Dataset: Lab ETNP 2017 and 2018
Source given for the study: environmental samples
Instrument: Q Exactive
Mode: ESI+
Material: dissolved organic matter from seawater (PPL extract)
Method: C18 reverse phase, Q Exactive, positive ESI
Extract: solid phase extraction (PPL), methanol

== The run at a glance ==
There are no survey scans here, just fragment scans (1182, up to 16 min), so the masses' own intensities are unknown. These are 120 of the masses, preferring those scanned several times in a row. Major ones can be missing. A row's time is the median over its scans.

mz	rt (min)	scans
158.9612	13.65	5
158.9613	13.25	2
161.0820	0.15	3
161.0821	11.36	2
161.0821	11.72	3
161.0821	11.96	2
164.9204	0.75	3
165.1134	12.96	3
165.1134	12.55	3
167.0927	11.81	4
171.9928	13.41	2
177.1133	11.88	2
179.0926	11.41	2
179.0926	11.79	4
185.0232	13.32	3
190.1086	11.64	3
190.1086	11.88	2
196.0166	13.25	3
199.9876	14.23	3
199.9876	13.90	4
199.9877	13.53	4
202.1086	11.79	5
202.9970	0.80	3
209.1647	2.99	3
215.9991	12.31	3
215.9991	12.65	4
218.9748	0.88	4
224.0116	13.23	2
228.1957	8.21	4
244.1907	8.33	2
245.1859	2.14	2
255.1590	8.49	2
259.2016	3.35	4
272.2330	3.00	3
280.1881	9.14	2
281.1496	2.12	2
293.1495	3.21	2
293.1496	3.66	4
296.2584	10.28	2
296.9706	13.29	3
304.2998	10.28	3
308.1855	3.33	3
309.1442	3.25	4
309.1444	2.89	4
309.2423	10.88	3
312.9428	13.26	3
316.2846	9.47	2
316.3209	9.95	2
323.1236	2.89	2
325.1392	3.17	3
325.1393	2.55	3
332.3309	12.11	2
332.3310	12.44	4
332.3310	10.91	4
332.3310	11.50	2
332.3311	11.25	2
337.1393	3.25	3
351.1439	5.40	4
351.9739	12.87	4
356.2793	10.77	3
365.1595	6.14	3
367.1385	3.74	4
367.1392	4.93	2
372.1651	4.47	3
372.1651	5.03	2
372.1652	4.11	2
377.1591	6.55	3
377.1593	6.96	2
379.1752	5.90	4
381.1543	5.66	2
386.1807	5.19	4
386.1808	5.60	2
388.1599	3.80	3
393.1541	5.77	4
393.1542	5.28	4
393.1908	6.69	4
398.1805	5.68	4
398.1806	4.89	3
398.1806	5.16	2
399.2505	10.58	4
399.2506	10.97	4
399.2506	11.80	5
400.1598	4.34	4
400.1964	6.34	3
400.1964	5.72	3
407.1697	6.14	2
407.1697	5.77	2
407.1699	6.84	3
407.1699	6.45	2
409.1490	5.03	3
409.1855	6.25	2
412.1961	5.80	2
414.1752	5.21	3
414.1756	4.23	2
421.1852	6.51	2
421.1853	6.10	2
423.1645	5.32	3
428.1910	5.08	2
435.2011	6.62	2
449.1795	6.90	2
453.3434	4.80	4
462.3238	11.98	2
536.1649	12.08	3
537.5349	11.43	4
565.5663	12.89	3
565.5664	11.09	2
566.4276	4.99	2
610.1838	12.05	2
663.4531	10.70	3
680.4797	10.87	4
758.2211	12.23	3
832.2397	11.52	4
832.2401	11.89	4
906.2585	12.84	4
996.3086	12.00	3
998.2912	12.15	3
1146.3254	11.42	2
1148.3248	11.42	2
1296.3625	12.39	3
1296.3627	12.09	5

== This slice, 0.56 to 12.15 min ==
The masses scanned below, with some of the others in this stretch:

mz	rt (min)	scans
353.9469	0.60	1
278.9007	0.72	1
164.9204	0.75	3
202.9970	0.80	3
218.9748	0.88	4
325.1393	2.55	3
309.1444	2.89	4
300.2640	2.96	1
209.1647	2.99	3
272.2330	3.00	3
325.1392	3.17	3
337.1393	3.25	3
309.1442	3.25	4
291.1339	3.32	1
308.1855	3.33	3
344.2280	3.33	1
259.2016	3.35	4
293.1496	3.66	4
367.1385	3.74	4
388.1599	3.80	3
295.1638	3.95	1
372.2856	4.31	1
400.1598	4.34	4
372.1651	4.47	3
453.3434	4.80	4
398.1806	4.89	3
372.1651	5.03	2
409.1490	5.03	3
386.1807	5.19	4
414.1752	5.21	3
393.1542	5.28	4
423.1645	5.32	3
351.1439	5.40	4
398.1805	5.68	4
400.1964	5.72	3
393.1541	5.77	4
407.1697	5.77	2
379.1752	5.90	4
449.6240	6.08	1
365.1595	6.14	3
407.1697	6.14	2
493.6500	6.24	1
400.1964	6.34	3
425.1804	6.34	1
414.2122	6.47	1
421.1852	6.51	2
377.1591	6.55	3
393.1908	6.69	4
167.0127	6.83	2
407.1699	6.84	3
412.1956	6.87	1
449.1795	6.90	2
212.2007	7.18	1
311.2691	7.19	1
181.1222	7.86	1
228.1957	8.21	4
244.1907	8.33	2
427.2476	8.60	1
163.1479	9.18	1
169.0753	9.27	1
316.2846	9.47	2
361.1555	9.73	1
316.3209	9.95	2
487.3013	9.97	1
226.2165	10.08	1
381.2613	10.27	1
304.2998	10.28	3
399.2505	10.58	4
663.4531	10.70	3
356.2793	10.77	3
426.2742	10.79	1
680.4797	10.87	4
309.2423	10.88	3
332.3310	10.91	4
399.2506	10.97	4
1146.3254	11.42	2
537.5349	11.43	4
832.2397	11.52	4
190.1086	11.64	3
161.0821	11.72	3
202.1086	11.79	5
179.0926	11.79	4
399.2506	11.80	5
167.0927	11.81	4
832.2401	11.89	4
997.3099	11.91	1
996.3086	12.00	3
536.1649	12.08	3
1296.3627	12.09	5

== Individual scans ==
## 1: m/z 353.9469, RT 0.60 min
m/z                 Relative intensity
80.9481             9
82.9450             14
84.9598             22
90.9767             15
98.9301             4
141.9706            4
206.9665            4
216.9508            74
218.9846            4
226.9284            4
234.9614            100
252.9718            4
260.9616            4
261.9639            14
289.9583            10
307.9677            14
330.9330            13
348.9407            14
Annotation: Reads as inorganic or metal-containing ion.

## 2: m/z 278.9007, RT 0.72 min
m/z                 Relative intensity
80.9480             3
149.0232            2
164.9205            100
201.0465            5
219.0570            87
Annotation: Reads as inorganic or metal-containing ion.

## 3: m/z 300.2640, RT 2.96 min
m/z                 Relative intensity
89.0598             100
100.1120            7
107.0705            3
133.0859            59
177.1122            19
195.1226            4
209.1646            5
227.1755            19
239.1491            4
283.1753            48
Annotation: Small ions: 100.1120 C6H14N+, 89.0598 C4H9O2+. Often a marker: 89.0598 (polyethylene glycol unit); isomers are possible. No confident formula. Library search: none.

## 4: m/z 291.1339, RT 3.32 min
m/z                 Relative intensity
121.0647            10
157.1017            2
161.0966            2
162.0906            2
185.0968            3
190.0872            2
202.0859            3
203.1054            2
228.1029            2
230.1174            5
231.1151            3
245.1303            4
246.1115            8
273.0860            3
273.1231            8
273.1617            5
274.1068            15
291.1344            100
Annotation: Ion formula C15H19N2O4+; adduct and structure open.

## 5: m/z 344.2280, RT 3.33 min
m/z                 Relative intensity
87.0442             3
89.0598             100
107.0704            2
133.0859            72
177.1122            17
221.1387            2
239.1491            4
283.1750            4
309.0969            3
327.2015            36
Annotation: heptaethylene glycol, OCCOCCOCCOCCOCCOCCOCCO; C14H30O8, [M+NH4]+. No standard was run. Class: Organooxygen compounds.
Candidates for C14H30O8 [M+NH4]+, with the chance of each: heptaethylene glycol, OCCOCCOCCOCCOCCOCCOCCO (96%); something else (4%)

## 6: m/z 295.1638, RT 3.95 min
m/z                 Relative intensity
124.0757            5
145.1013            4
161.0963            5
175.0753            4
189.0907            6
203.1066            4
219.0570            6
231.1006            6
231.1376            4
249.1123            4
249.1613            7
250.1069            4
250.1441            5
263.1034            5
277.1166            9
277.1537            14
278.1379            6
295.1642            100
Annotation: Losses from the precursor: NH3 to 278.1379, H2O to 277.1537, C2H7N to 250.1069. Small ions: 145.1013 C11H13+, 124.0757 C7H10NO+. No confident formula. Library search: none.

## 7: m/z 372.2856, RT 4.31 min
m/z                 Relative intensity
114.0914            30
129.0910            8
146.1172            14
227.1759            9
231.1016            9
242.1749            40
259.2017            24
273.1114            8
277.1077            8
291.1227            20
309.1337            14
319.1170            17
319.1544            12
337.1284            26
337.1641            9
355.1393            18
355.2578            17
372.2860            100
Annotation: Peaks explained: 259.2017 C13H27N2O3+, 242.1749 C13H24NO3+, 146.1172 C7H16NO2+, 114.0914 C6H12NO+. Likely formula C19H37N3O4 ([M+H]+, ion C19H38N3O4+).

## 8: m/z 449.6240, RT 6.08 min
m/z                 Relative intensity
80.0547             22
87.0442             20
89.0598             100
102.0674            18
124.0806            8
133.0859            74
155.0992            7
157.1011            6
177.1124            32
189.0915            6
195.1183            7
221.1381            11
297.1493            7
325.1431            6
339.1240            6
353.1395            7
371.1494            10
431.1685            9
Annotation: Small ions: 157.1011 C12H13+, 133.0859 C6H13O3+, 89.0598 C4H9O2+, 87.0442 C4H7O2+. Often a marker: 133.0859 (polyethylene glycol unit), 89.0598 (polyethylene glycol unit); isomers are possible. No confident formula. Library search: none.

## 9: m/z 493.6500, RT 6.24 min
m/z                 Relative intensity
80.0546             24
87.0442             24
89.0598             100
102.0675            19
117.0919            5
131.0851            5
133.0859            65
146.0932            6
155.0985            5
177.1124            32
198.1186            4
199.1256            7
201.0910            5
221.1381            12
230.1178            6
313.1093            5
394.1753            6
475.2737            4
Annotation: Small ions: 133.0859 C6H13O3+, 89.0598 C4H9O2+, 87.0442 C4H7O2+. Often a marker: 133.0859 (polyethylene glycol unit), 89.0598 (polyethylene glycol unit); isomers are possible. No confident formula. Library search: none.

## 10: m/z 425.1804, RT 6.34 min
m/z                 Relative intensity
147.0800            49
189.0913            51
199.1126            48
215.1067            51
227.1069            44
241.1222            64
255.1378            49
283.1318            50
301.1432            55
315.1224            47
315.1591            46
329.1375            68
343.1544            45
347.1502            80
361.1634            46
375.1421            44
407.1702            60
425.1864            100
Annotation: Losses from the precursor: H2O to 407.1702, CH2O2 + H2O to 361.1634. Assigned ions: 407.1702 C21H27O8+, 329.1375 C19H21O5+, 301.1432 C18H21O4+, 241.1222 C16H17O2+, 215.1067 C14H15O2+, 189.0913 C12H13O2+. Likely formula C21H28O9 ([M+H]+, ion C21H29O9+).

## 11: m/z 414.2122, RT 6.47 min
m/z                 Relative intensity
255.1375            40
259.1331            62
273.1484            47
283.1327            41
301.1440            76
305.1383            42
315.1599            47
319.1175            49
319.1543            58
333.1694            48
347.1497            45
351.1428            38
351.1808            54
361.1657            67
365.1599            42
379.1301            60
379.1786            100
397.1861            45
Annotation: Losses from the precursor: NH3 to 397.1861. Peaks explained: 361.1657 C20H25O6+, 301.1440 C18H21O4+. Likely formula C20H28O8 ([M+NH4]+, ion C20H32NO8+).

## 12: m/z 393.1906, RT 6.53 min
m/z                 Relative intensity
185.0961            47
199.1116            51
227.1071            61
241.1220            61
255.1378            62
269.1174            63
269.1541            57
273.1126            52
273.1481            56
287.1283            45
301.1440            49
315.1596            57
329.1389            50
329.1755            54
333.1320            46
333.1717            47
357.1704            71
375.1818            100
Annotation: Losses from the precursor: 2 H2O to 357.1704, CH2O2 + H2O to 329.1755. Fragment formulas: 357.1704 C21H25O5+, 255.1378 C17H19O2+, 227.1071 C15H15O2+. Likely formula C21H28O7 ([M+H]+, ion C21H29O7+).
Candidates for C21H28O7 [M+H]+, with the chance of each: COC1=C(C)C2CC(=O)OC3C(O)C4C(C)CC(O)C(=O)C4(C)C(C1=O)C23C (7%); Nothospondin, COC1=C(C)C2CC(=O)OC3CC4C(C)C(O)C(O)C(=O)C4(C)C(C1=O)C32C (3%); something else (90%)

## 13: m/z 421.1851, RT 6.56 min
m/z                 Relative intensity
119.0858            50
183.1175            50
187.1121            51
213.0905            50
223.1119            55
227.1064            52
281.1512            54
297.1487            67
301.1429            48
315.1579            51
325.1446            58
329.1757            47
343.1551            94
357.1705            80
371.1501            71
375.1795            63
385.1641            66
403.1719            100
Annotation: Losses from the precursor: 2 H2O to 385.1641, CH2O2 to 375.1795. Assigned product ions: 371.1501 C21H23O6+, 357.1705 C21H25O5+, 343.1551 C20H23O5+. Likely formula C22H28O8 ([M+H]+, ion C22H29O8+).

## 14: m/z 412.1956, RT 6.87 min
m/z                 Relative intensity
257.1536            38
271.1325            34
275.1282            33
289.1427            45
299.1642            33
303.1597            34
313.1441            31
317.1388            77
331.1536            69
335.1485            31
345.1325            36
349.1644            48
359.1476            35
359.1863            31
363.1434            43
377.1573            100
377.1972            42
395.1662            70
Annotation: Fragment formulas: 331.1536 C19H23O5+, 317.1388 C18H21O5+. Ion formula C20H30NO8+; adduct and structure open.

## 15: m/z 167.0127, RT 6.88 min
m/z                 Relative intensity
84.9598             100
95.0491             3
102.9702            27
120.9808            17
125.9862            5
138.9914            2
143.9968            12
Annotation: Reads as inorganic or metal-containing ion.

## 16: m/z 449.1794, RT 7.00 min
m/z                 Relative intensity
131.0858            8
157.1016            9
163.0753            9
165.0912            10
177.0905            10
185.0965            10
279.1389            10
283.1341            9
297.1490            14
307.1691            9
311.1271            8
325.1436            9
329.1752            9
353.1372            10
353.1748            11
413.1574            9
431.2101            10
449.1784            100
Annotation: Losses from the precursor: 2 H2O to 413.1574. Best ion formula, uncertain: C23H29O9+. A better scan would help confirm this.

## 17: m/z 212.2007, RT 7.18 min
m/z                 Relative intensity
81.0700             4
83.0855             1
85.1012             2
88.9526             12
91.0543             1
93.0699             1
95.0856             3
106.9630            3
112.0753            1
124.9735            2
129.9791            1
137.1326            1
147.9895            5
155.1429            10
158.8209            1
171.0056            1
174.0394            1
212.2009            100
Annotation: Ion formula C13H26NO+; adduct and structure open. A better scan would help confirm this.

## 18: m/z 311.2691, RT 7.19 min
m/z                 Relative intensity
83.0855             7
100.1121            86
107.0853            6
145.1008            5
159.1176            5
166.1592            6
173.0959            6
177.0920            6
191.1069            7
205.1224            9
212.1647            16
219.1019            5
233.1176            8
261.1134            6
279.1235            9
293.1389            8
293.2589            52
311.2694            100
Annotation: Losses from the precursor: H2O to 293.2589. Peaks explained: 293.2589 C18H33N2O+, 212.1647 C12H22NO2+, 100.1121 C6H14N+. Best ion formula, uncertain: C18H35N2O2+.

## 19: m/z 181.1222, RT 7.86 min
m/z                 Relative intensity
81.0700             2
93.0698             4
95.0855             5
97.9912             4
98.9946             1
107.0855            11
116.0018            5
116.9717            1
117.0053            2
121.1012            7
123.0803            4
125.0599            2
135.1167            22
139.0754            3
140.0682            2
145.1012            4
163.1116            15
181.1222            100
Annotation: Losses from the precursor: H2O to 163.1116, 2 H2O to 145.1012, CH2O2 to 135.1167, C2H4O2 to 121.1012. Assigned ions: 163.1116 C11H15O+, 135.1167 C10H15+. Likely Dihydroactinidiolide, CC1(C)CCCC2(C)OC(=O)C=C12 (C11H16O2, [M+H]+). Class: Benzofurans.
Candidates for C11H16O2 [M+H]+, with the chance of each: Dihydroactinidiolide, CC1(C)CCCC2(C)OC(=O)C=C12 (83%); something else (17%)

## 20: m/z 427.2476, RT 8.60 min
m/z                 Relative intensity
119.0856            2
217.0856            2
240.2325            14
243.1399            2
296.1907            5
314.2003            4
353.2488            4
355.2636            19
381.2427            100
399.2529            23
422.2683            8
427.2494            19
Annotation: Losses from the precursor: CO to 399.2529, CH2O2 to 381.2427. No confident formula. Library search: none.

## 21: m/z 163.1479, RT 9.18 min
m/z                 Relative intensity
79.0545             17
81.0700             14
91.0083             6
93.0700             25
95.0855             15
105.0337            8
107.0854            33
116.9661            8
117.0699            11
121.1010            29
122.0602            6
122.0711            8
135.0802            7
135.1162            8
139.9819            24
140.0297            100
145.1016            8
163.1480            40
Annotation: Losses from the precursor: C3H6 to 121.1010, C4H8 to 107.0854, C5H8 to 95.0855. Ion formula C12H19+; adduct and structure open. A better scan would help confirm this.

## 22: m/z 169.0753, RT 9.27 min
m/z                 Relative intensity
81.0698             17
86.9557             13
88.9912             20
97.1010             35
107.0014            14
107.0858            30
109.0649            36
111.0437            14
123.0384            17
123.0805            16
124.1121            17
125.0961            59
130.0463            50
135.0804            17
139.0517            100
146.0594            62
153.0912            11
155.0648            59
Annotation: Small ions: 123.0805 C8H11O+, 109.0649 C7H9O+. No confident formula. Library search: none.

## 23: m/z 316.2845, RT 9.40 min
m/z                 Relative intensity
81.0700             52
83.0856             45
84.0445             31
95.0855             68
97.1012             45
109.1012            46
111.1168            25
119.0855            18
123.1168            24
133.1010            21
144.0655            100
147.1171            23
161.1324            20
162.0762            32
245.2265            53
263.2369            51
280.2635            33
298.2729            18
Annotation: Losses from the precursor: H2O to 298.2729, 2 H2O to 280.2635. Assigned product ions: 263.2369 C18H31O+, 245.2265 C18H29+, 109.1012 C8H13+, 97.1012 C7H13+, 95.0855 C7H11+, 81.0700 C6H9+. Ion formula C18H38NO3+; adduct and structure open.

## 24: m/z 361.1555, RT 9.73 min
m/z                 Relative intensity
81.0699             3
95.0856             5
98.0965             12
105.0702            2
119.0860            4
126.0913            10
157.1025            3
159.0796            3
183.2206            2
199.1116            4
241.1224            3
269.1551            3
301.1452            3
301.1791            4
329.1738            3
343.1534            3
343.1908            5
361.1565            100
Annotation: Small ions: 126.0913 C7H12NO+, 119.0860 C9H11+, 98.0965 C6H12N+, 95.0856 C7H11+, 81.0699 C6H9+. No confident formula. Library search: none.

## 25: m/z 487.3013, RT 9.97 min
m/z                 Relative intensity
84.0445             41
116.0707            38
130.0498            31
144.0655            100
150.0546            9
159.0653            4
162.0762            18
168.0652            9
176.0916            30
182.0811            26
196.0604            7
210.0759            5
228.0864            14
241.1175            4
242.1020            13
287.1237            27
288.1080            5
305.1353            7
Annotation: Assigned ions: 144.0655 C6H10NO3+, 130.0498 C5H8NO3+, 116.0707 C5H10NO2+, 84.0445 C4H6NO+. Tentatively CCCCCCCCCCCC(=O)NC(CCC(=O)NC(CCCCC(=O)O)C(=O)O)C(=O)O or a related isomer (C24H42N2O8, [M+H]+). Class: Carboxylic acids and derivatives.

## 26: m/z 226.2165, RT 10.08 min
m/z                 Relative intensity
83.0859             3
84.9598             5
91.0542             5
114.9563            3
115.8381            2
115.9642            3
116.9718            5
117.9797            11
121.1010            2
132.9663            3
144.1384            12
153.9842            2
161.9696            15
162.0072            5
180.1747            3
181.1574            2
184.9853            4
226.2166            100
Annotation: Losses from the precursor: C2H6O to 180.1747. Assigned product ions: 180.1747 C12H22N+, 144.1384 C8H18NO+, 91.0542 C7H7+. Likely formula C14H27NO ([M+H]+, ion C14H28NO+).

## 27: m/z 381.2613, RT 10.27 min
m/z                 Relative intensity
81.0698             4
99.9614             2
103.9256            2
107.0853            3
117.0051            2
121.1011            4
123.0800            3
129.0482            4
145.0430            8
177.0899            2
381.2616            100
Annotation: Best ion formula, uncertain: C20H38NaO5+. This ion alone may not settle the call.

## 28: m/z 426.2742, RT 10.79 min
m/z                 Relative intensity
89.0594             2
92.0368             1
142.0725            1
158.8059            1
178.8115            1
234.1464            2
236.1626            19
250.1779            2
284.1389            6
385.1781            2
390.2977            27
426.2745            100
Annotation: Losses from the precursor: HCl to 390.2977. Small ions: 89.0594 C4H9O2+. No confident formula. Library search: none.

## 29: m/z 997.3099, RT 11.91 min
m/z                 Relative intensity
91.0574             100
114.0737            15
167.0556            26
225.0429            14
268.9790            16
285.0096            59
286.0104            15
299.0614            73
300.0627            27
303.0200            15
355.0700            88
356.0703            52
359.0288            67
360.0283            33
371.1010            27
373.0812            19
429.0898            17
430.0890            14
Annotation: Reads as siloxane background ion.

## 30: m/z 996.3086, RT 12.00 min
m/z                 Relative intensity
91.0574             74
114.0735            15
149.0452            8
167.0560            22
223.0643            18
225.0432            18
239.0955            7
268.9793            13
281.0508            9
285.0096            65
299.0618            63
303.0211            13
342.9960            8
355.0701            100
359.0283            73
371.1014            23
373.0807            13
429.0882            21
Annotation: Reads as siloxane background ion.

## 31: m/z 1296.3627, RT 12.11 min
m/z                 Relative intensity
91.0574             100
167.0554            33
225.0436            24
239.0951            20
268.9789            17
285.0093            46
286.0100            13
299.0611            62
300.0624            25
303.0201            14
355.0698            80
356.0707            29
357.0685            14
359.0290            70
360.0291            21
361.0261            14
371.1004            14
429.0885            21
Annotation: Reads as siloxane background ion.

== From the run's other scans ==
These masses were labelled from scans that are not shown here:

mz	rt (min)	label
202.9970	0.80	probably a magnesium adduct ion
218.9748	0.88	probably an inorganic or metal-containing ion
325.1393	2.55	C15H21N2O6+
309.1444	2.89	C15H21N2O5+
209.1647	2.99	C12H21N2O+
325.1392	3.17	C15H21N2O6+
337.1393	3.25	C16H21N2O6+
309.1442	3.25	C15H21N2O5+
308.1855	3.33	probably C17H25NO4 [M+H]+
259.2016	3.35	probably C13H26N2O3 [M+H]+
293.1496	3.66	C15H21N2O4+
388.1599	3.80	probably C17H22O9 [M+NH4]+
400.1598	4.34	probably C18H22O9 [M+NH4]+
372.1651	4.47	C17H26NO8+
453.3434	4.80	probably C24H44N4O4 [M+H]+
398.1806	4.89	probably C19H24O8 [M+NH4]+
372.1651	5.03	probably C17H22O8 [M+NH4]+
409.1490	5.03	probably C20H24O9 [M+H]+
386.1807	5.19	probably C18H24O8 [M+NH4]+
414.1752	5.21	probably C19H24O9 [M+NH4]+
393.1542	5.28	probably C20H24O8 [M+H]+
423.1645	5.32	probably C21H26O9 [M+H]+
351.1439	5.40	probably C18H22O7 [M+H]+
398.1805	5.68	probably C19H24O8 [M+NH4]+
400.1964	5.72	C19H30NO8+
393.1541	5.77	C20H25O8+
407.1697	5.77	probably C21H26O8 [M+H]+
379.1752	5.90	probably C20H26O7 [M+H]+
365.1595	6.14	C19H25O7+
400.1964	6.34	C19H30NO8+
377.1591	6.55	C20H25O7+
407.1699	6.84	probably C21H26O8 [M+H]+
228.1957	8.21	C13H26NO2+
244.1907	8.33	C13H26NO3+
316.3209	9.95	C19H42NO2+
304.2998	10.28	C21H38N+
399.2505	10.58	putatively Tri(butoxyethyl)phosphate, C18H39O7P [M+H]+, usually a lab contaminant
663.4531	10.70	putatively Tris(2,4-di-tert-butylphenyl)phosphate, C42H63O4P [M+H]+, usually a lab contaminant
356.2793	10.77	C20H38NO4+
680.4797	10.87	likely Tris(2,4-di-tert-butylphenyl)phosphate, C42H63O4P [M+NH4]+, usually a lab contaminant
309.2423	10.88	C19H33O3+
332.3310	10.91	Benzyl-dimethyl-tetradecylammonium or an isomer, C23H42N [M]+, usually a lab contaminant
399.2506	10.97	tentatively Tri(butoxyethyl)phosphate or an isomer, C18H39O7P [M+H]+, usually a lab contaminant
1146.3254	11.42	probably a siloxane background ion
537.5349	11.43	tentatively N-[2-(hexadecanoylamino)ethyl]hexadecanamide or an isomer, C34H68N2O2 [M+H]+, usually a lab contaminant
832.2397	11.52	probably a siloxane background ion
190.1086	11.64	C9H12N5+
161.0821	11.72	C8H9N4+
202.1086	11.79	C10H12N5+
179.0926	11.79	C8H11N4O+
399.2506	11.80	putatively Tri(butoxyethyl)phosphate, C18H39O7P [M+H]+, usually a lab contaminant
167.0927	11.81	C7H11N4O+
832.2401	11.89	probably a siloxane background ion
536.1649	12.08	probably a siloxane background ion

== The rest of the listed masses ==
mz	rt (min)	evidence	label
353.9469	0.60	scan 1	probably an inorganic or metal-containing ion
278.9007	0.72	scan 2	probably an inorganic or metal-containing ion
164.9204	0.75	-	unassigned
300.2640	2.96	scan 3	unassigned
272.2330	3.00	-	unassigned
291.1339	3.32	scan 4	C15H19N2O4+
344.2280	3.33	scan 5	heptaethylene glycol, C14H30O8 [M+NH4]+, usually a lab contaminant
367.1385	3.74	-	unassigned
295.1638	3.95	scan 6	unassigned
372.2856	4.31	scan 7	probably C19H37N3O4 [M+H]+
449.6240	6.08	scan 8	unassigned
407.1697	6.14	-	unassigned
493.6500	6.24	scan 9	unassigned
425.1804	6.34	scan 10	probably C21H28O9 [M+H]+
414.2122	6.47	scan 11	probably C20H28O8 [M+NH4]+
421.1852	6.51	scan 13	probably C22H28O8 [M+H]+
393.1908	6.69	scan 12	probably C21H28O7 [M+H]+
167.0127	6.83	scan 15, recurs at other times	probably an inorganic or metal-containing ion (perhaps background, or a peak's tail)
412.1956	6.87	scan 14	C20H30NO8+
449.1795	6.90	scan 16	tentatively C23H29O9+
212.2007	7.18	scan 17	probably C13H26NO+
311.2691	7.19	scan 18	tentatively C18H35N2O2+
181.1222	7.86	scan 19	likely Dihydroactinidiolide, C11H16O2 [M+H]+
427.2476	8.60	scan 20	unassigned
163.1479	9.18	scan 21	probably C12H19+
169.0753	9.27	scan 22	unassigned
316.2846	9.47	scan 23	C18H38NO3+
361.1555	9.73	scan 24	unassigned
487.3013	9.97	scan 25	tentatively CCCCCCCCCCCC(=O)NC(CCC(=O)NC(CCCCC(=O)O)C(=O)O)C(=O)O or an isomer, C24H42N2O8 [M+H]+
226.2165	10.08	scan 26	probably C14H27NO [M+H]+
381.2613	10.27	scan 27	tentatively C20H38NaO5+
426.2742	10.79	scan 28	unassigned
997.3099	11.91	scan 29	probably a siloxane background ion
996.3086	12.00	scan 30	probably a siloxane background ion
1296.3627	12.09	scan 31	probably a siloxane background ion